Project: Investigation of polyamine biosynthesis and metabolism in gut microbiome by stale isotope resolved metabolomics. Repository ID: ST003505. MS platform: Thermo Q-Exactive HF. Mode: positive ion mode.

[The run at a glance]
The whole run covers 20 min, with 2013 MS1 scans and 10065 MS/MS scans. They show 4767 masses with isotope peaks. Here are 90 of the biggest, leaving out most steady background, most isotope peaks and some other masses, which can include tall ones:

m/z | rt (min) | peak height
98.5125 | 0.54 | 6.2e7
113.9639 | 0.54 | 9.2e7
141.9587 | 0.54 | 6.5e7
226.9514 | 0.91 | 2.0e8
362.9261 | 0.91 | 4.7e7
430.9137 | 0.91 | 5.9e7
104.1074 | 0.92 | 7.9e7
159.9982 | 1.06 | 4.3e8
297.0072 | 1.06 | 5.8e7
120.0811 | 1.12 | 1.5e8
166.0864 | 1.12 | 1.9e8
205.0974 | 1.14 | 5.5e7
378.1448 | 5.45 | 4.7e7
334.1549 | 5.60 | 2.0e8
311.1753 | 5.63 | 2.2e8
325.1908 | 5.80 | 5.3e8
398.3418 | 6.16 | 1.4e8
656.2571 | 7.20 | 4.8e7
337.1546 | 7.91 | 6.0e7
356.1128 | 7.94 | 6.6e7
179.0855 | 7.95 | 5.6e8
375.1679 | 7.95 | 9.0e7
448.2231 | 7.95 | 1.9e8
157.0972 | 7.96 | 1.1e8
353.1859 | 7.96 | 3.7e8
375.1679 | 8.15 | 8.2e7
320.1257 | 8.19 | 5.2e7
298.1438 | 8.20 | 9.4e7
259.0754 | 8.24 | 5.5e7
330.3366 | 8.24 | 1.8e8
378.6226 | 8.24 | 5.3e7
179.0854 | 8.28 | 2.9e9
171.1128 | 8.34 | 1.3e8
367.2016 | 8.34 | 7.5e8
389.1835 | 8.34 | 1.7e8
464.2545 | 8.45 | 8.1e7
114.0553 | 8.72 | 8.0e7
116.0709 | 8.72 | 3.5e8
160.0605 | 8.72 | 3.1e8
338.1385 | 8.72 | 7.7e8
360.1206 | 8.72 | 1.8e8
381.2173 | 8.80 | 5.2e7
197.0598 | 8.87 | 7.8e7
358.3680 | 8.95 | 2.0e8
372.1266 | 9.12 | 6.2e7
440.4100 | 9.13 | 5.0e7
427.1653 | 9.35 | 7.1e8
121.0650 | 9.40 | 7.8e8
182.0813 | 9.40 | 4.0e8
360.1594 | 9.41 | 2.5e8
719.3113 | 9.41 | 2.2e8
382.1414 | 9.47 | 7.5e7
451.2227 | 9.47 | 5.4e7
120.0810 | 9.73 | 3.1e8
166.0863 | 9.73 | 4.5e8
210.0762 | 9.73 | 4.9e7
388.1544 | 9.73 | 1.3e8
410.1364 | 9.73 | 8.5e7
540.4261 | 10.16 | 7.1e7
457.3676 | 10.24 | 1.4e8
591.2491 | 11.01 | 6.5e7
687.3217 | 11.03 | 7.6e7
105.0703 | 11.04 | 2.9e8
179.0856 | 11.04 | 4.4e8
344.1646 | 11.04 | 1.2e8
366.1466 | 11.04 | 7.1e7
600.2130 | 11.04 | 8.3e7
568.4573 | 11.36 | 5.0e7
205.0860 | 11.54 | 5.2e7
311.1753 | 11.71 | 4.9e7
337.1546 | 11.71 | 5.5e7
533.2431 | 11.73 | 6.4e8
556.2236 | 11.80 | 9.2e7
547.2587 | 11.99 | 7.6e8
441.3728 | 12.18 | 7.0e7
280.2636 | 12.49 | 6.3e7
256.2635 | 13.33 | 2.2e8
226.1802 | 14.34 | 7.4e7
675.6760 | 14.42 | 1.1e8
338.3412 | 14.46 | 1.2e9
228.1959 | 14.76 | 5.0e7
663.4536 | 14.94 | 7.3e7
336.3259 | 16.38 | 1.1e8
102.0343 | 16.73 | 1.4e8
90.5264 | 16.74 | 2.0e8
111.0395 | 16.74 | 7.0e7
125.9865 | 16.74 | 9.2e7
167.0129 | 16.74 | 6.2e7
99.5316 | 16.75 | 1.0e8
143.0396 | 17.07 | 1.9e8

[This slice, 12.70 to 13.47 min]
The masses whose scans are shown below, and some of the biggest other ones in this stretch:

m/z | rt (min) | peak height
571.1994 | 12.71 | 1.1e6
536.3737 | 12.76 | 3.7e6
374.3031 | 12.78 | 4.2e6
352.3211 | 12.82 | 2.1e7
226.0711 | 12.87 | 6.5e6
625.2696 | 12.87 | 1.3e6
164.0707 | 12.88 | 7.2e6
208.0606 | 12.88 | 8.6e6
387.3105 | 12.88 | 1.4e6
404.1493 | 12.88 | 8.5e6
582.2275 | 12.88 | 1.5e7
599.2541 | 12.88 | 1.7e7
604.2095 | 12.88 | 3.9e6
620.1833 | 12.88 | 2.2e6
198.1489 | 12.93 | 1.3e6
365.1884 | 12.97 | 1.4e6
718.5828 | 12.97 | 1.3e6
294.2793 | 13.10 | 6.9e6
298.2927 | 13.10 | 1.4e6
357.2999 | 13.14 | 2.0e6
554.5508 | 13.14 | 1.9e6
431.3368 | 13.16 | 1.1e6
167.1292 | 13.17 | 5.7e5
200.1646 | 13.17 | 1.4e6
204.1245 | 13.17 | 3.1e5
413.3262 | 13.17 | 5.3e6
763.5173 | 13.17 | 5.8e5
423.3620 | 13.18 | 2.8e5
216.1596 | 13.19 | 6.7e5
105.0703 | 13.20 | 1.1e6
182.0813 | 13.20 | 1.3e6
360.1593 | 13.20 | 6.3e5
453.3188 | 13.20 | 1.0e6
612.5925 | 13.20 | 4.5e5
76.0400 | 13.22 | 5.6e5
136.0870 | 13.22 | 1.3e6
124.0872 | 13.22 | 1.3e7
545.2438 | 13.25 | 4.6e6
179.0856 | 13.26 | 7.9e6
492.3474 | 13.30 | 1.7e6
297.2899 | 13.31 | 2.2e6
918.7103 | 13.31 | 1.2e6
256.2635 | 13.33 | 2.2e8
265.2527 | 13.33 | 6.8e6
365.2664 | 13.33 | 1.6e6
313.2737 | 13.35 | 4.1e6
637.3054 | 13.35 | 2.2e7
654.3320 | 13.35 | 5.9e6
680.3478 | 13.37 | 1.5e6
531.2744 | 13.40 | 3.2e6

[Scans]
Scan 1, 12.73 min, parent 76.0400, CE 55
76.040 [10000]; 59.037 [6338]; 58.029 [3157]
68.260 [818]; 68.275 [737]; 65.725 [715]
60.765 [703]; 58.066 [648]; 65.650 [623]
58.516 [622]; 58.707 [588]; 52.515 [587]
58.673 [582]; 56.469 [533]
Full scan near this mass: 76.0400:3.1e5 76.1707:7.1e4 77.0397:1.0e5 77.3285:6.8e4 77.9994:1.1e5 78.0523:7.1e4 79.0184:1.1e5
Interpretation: Tentative composition C2H6NO2+. Estimated probability 0.67.
Annotated peaks:
- 58.029 C2H4NO+
- 76.040 precursor
Candidates for C2H5NO2 [M+H]+, with the chance of each:
- N,N-dihydroxyethenamine, C=CN(O)O 0.11
- Glycine, NCC(=O)O 0.08
- Nitroethane, CC[N+](=O)[O-] 0.06
- 2-hydroxyacetamide, NC(=O)CO 0.05
- Acetohydroxamic acid, CC(=O)NO 0.04
- other 0.66

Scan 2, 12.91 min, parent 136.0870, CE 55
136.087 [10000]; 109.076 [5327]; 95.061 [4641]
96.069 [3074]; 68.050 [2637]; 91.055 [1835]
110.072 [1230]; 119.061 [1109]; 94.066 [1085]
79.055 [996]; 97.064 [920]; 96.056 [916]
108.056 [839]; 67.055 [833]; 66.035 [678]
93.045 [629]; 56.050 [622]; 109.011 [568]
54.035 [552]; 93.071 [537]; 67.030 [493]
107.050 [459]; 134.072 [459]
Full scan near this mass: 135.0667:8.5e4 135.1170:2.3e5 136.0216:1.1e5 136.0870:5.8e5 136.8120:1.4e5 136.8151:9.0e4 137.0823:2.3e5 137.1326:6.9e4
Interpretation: Ion formula C7H10N3+; adduct and structure open. Estimated probability 1.00.
Annotated peaks:
- 54.035 C3H4N+
- 56.050 C3H6N+
- 66.035 C4H4N+
- 67.030 C3H3N2+
- 67.055 C5H7+
- 68.050 C4H6N+
- 79.055 C6H7+
- 93.045 C5H5N2+
- 94.066 C6H8N+
- 95.061 C5H7N2+
- 96.056 C4H6N3+
- 108.056 C5H6N3+
- 109.076 C6H9N2+
- 110.072 C5H8N3+
- 119.061 C7H7N2+
- 136.087 precursor

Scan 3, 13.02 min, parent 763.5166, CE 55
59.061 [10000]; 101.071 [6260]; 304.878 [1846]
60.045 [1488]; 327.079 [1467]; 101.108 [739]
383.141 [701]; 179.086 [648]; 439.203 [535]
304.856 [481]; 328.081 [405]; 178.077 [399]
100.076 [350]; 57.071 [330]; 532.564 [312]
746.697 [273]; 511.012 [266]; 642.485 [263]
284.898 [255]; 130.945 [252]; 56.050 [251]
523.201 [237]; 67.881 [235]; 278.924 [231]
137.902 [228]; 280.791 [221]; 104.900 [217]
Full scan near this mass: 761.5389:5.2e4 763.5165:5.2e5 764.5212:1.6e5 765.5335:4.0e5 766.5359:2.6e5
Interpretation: By mass alone: 101.108 C5H13N2+, 101.071 C4H9N2O+.

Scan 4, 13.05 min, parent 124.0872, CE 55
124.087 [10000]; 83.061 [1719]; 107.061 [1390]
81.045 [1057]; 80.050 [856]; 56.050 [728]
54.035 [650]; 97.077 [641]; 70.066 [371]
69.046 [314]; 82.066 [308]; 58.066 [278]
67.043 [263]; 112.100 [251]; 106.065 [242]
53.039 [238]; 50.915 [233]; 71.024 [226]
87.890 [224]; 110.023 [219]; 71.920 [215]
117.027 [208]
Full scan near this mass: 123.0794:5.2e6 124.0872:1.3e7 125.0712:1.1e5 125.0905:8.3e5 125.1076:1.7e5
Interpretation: Ion formula C6H10N3+; adduct and structure open. Estimated probability 1.00.
Annotated peaks:
- 53.039 C4H5+
- 54.035 C3H4N+
- 56.050 C3H6N+
- 58.066 C3H8N+
- 69.046 C3H5N2+
- 70.066 C4H8N+
- 80.050 C5H6N+
- 81.045 C4H5N2+
- 82.066 C5H8N+
- 83.061 C4H7N2+
- 97.077 C5H9N2+
- 107.061 C6H7N2+
- 124.087 precursor

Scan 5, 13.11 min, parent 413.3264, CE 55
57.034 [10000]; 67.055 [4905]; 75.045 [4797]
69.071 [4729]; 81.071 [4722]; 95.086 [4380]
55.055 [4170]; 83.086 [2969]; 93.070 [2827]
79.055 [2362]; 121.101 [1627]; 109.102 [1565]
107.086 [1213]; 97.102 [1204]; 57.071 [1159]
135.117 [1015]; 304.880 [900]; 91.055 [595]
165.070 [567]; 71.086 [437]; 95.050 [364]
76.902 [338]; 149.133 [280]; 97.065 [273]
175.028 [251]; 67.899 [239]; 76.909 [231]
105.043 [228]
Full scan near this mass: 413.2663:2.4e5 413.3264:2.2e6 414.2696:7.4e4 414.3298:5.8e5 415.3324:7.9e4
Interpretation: Likely formula C24H44O5 ([M+H]+, ion C24H45O5+). Estimated probability 0.94. Likely class: Glycerolipids.
Annotated peaks:
- 55.055 C4H7+
- 57.034 C3H5O+
- 57.071 C4H9+
- 67.055 C5H7+
- 69.071 C5H9+
- 71.086 C5H11+
- 75.045 C3H7O2+
- 79.055 C6H7+
- 81.071 C6H9+
- 83.086 C6H11+
- 91.055 C7H7+
- 93.070 C7H9+
- 95.086 C7H11+
- 97.102 C7H13+
- 107.086 C8H11+
- 109.102 C8H13+
- 121.101 C9H13+
- 135.117 C10H15+

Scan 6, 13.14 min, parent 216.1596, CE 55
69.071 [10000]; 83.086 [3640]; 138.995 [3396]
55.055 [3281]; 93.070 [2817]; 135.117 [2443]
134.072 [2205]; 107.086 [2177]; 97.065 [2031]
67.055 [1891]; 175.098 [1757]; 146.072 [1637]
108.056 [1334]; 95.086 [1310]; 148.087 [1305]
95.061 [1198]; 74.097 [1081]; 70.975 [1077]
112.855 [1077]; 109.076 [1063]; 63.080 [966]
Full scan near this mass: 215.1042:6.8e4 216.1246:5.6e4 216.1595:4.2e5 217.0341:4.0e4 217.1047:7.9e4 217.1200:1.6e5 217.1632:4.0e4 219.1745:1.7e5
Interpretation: Ion formula C11H22NO3+; adduct and structure open. Estimated probability 1.00.
Annotated peaks:
- 55.055 C4H7+
- 67.055 C5H7+
- 69.071 C5H9+
- 74.097 C4H12N+
- 83.086 C6H11+
- 93.070 C7H9+
- 95.086 C7H11+
- 97.065 C6H9O+
- 107.086 C8H11+
- 135.117 C10H15+

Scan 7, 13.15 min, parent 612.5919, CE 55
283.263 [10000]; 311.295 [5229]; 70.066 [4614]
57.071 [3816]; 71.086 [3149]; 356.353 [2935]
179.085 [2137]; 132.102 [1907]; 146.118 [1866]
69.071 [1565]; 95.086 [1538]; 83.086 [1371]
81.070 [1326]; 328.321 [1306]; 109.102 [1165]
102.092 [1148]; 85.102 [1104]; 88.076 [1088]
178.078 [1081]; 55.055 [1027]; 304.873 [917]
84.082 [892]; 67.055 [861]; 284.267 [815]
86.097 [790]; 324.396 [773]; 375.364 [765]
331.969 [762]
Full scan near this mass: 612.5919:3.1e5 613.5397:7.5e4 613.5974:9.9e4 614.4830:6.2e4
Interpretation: Ion formula C38H78NO4+; adduct and structure open. Estimated probability 0.91.
Annotated peaks:
- 55.055 C4H7+
- 57.071 C4H9+
- 67.055 C5H7+
- 69.071 C5H9+
- 71.086 C5H11+
- 81.070 C6H9+
- 83.086 C6H11+
- 85.102 C6H13+
- 95.086 C7H11+
- 109.102 C8H13+
- 356.353 C22H46NO2+

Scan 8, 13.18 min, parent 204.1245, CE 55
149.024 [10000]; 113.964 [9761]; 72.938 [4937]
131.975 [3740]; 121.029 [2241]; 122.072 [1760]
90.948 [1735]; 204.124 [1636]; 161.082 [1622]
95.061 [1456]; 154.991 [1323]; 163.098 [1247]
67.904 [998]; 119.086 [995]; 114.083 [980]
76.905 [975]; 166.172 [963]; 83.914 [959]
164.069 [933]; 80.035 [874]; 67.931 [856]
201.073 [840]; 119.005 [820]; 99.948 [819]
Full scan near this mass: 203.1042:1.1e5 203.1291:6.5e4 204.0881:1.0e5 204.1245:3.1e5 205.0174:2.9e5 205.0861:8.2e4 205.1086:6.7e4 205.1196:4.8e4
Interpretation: Ion formula C10H14N5+; adduct and structure open. This ion alone may not settle the call. Much of the strong signal is not assigned to this ion.

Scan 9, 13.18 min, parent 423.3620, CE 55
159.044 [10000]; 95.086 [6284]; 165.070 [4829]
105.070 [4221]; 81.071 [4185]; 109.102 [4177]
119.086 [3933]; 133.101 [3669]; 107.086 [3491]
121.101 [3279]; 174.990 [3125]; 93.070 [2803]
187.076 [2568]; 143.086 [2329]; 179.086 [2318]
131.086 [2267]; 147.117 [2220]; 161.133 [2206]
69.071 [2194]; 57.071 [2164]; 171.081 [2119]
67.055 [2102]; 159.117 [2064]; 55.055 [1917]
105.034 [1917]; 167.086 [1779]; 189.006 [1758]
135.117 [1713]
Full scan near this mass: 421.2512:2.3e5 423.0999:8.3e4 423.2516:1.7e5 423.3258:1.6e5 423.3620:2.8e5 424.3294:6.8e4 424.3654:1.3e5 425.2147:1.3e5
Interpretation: Tentative composition C30H47O+. This ion alone may not settle the call. Estimated probability 0.89. The spectrum may be mixed.
Annotated peaks:
- 55.055 C4H7+
- 57.071 C4H9+
- 67.055 C5H7+
- 69.071 C5H9+
- 81.071 C6H9+
- 93.070 C7H9+
- 95.086 C7H11+
- 105.034 C7H5O+
- 105.070 C8H9+
- 107.086 C8H11+
- 109.102 C8H13+
- 119.086 C9H11+
- 121.101 C9H13+
- 131.086 C10H11+
- 133.101 C10H13+
- 135.117 C10H15+
- 143.086 C11H11+
- 147.117 C11H15+
- 159.117 C12H15+
- 161.133 C12H17+
- 165.070 C13H9+
- 167.086 C13H11+
- 171.081 C12H11O+
- 179.086 C14H11+

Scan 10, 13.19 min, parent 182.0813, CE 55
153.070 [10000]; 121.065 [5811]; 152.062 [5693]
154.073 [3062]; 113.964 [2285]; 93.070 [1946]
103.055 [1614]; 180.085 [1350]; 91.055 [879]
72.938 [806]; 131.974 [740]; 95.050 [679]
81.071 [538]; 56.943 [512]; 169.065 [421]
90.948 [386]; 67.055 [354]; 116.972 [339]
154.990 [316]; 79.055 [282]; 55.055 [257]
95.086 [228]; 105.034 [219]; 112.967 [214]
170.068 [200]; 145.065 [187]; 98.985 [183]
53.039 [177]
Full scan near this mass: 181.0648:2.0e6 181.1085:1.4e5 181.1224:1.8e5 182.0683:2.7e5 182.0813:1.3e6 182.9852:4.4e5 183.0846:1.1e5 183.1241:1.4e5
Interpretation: Ion formula C9H12NO3+; adduct and structure open. Much of the strong signal is not assigned to this ion.

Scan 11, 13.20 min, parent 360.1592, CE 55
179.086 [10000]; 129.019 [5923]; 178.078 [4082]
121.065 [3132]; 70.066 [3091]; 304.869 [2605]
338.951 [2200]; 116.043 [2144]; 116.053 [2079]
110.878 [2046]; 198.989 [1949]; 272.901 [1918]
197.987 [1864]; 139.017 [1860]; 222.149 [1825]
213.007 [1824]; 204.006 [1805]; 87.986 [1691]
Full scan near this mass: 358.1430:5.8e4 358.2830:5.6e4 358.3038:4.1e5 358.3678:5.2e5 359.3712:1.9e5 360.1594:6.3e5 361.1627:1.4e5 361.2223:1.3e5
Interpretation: Ion formula C23H22NO3+; adduct and structure open. A better scan would help confirm this. Much of the strong signal is not assigned to this ion.

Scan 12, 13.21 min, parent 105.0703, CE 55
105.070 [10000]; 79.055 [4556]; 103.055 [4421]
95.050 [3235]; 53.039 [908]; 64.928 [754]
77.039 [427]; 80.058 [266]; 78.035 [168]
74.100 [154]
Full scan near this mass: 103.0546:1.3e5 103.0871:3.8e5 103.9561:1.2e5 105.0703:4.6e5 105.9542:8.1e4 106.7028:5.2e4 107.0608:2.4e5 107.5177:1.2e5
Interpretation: Ion formula C8H9+; adduct and structure open.

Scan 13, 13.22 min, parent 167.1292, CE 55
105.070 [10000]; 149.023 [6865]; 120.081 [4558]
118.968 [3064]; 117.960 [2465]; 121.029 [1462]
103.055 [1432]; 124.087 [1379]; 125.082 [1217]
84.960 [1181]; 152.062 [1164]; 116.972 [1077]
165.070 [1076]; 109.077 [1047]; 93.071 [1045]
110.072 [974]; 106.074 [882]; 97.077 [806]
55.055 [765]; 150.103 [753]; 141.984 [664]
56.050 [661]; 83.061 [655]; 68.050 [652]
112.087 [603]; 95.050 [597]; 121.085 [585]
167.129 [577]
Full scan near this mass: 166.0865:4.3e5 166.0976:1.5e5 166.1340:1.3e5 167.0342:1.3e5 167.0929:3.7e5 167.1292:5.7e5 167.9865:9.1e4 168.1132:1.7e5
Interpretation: Ion formula C8H15N4+; adduct and structure open. The spectrum may be mixed.

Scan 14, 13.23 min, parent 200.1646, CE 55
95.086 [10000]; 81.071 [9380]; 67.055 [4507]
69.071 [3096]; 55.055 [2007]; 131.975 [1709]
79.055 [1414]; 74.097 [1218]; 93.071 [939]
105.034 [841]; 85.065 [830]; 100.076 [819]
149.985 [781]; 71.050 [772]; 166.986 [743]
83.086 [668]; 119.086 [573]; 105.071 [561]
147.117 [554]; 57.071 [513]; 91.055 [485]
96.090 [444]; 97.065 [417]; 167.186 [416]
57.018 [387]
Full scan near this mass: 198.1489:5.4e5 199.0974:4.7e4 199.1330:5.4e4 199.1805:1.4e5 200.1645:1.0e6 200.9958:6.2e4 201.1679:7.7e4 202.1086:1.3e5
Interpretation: Likely formula C11H21NO2 ([M+H]+, ion C11H22NO2+). Estimated probability 0.85.
Annotated peaks:
- 55.055 C4H7+
- 57.071 C4H9+
- 67.055 C5H7+
- 69.071 C5H9+
- 71.050 C4H7O+
- 74.097 C4H12N+
- 79.055 C6H7+
- 81.071 C6H9+
- 83.086 C6H11+
- 85.065 C5H9O+
- 91.055 C7H7+
- 93.071 C7H9+
- 95.086 C7H11+
- 97.065 C6H9O+
- 100.076 C5H10NO+
- 105.071 C8H9+
- 119.086 C9H11+
- 147.117 C11H15+

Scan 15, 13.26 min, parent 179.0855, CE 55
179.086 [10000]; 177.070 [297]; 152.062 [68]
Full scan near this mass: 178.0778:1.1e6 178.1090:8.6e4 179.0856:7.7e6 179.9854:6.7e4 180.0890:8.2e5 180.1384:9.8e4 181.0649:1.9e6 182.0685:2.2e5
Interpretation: Ion formula C14H11+; adduct and structure open. Possibly formed in the source.

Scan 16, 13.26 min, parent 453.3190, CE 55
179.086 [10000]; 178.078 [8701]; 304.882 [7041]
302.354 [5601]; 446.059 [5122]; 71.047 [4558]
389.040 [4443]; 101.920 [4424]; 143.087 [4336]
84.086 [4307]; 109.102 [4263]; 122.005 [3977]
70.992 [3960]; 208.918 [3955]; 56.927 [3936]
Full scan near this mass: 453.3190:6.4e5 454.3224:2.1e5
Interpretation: Ion formula C24H46NaO6+; adduct and structure open. This ion alone may not settle the call. Much of the strong signal is not assigned to this ion.

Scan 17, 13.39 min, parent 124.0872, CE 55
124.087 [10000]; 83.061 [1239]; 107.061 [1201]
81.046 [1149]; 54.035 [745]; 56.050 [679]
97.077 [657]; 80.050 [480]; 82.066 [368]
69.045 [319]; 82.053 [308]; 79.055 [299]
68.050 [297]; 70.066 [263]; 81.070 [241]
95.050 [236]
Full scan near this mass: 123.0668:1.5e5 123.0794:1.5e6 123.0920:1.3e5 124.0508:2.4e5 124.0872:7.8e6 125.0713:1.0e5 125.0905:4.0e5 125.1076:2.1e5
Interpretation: Ion formula C6H10N3+; adduct and structure open. Estimated probability 1.00.
Annotated peaks:
- 54.035 C3H4N+
- 56.050 C3H6N+
- 68.050 C4H6N+
- 69.045 C3H5N2+
- 70.066 C4H8N+
- 80.050 C5H6N+
- 81.046 C4H5N2+
- 82.066 C5H8N+
- 83.061 C4H7N2+
- 97.077 C5H9N2+
- 107.061 C6H7N2+
- 124.087 precursor

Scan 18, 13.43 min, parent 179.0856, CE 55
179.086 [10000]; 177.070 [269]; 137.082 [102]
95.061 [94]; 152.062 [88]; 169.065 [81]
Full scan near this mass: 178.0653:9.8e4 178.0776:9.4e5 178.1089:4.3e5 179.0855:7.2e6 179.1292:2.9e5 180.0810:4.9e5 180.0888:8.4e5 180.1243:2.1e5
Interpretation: Ion formula C14H11+; adduct and structure open. Possibly formed in the source.

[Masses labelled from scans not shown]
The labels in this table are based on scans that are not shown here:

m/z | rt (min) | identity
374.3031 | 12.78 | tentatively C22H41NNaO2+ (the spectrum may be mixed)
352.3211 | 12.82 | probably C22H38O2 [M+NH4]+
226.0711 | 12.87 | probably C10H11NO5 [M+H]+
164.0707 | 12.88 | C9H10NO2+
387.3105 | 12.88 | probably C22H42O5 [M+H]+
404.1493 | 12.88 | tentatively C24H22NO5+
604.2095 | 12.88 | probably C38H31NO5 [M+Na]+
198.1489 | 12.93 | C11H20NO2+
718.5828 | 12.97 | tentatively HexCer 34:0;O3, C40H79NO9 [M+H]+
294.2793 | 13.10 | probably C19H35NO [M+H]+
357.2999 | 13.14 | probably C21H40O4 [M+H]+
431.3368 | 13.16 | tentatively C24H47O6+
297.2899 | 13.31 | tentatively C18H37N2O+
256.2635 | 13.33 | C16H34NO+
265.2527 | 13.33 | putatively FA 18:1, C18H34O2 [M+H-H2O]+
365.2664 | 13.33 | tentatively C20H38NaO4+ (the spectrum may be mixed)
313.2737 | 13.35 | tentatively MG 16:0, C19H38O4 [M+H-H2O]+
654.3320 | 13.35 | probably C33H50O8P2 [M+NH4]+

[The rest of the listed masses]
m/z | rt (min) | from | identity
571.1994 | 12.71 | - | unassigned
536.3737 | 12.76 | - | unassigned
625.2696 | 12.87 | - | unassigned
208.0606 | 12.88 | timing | probably [M+H-H2O]+ of the molecule that gives 226.0711 (C10H11NO5)
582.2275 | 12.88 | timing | probably [M+H]+ of the molecule that gives 604.2095 (C38H31NO5)
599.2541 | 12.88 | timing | probably [M+NH4]+ of the molecule that gives 604.2095 (C38H31NO5)
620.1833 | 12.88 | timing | probably [M+K]+ of the molecule that gives 604.2095 (C38H31NO5)
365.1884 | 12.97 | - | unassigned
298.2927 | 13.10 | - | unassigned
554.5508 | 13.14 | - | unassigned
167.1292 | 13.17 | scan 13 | probably C8H15N4+ (the spectrum may be mixed)
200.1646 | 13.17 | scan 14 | probably C11H21NO2 [M+H]+
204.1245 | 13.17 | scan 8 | probably C10H14N5+ (the spectrum may be mixed)
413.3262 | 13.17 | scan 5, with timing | probably [M+H-H2O]+ of the molecule that gives 431.3368 (tentatively C24H46O6)
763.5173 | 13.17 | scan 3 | unassigned
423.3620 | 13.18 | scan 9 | tentatively C30H47O+ (the spectrum may be mixed)
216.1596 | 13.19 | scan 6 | C11H22NO3+
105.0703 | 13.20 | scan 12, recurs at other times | probably C8H9+ (perhaps background, or a peak's tail)
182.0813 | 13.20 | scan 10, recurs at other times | probably C9H12NO3+ (the spectrum may be mixed) (perhaps background, or a peak's tail)
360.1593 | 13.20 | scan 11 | probably C23H22NO3+ (the spectrum may be mixed)
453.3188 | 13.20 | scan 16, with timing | probably [M+Na]+ of the molecule that gives 431.3368 (tentatively C24H46O6)
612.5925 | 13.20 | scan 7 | C38H78NO4+
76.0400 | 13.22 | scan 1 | tentatively C2H6NO2+
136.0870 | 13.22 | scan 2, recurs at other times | C7H10N3+ (perhaps background, or a peak's tail)
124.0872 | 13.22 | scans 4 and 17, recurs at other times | C6H10N3+ (perhaps background, or a peak's tail)
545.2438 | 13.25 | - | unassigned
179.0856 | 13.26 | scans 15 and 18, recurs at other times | probably C14H11+ (perhaps background, or a peak's tail)
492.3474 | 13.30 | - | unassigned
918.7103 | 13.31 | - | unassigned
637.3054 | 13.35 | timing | probably [M+H]+ of the molecule that gives 654.3320 (C33H50O8P2)
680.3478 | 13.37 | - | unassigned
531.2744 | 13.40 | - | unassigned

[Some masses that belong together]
- At 12.87 min, 2 masses probably come from one molecule, C10H11NO5: 226.0711 [M+H]+ and 208.0606 [M+H-H2O]+.
- At 12.88 min, 4 masses probably come from one molecule, C38H31NO5: 604.2095 [M+Na]+, 582.2275 [M+H]+, 599.2541 [M+NH4]+ and 620.1833 [M+K]+.
- At 13.16 min, 3 masses probably come from one molecule, C24H46O6: 431.3368 [M+H]+, 453.3188 [M+Na]+ and 413.3262 [M+H-H2O]+.
- At 13.35 min, 2 masses probably come from one molecule, C33H50O8P2: 654.3320 [M+NH4]+ and 637.3054 [M+H]+.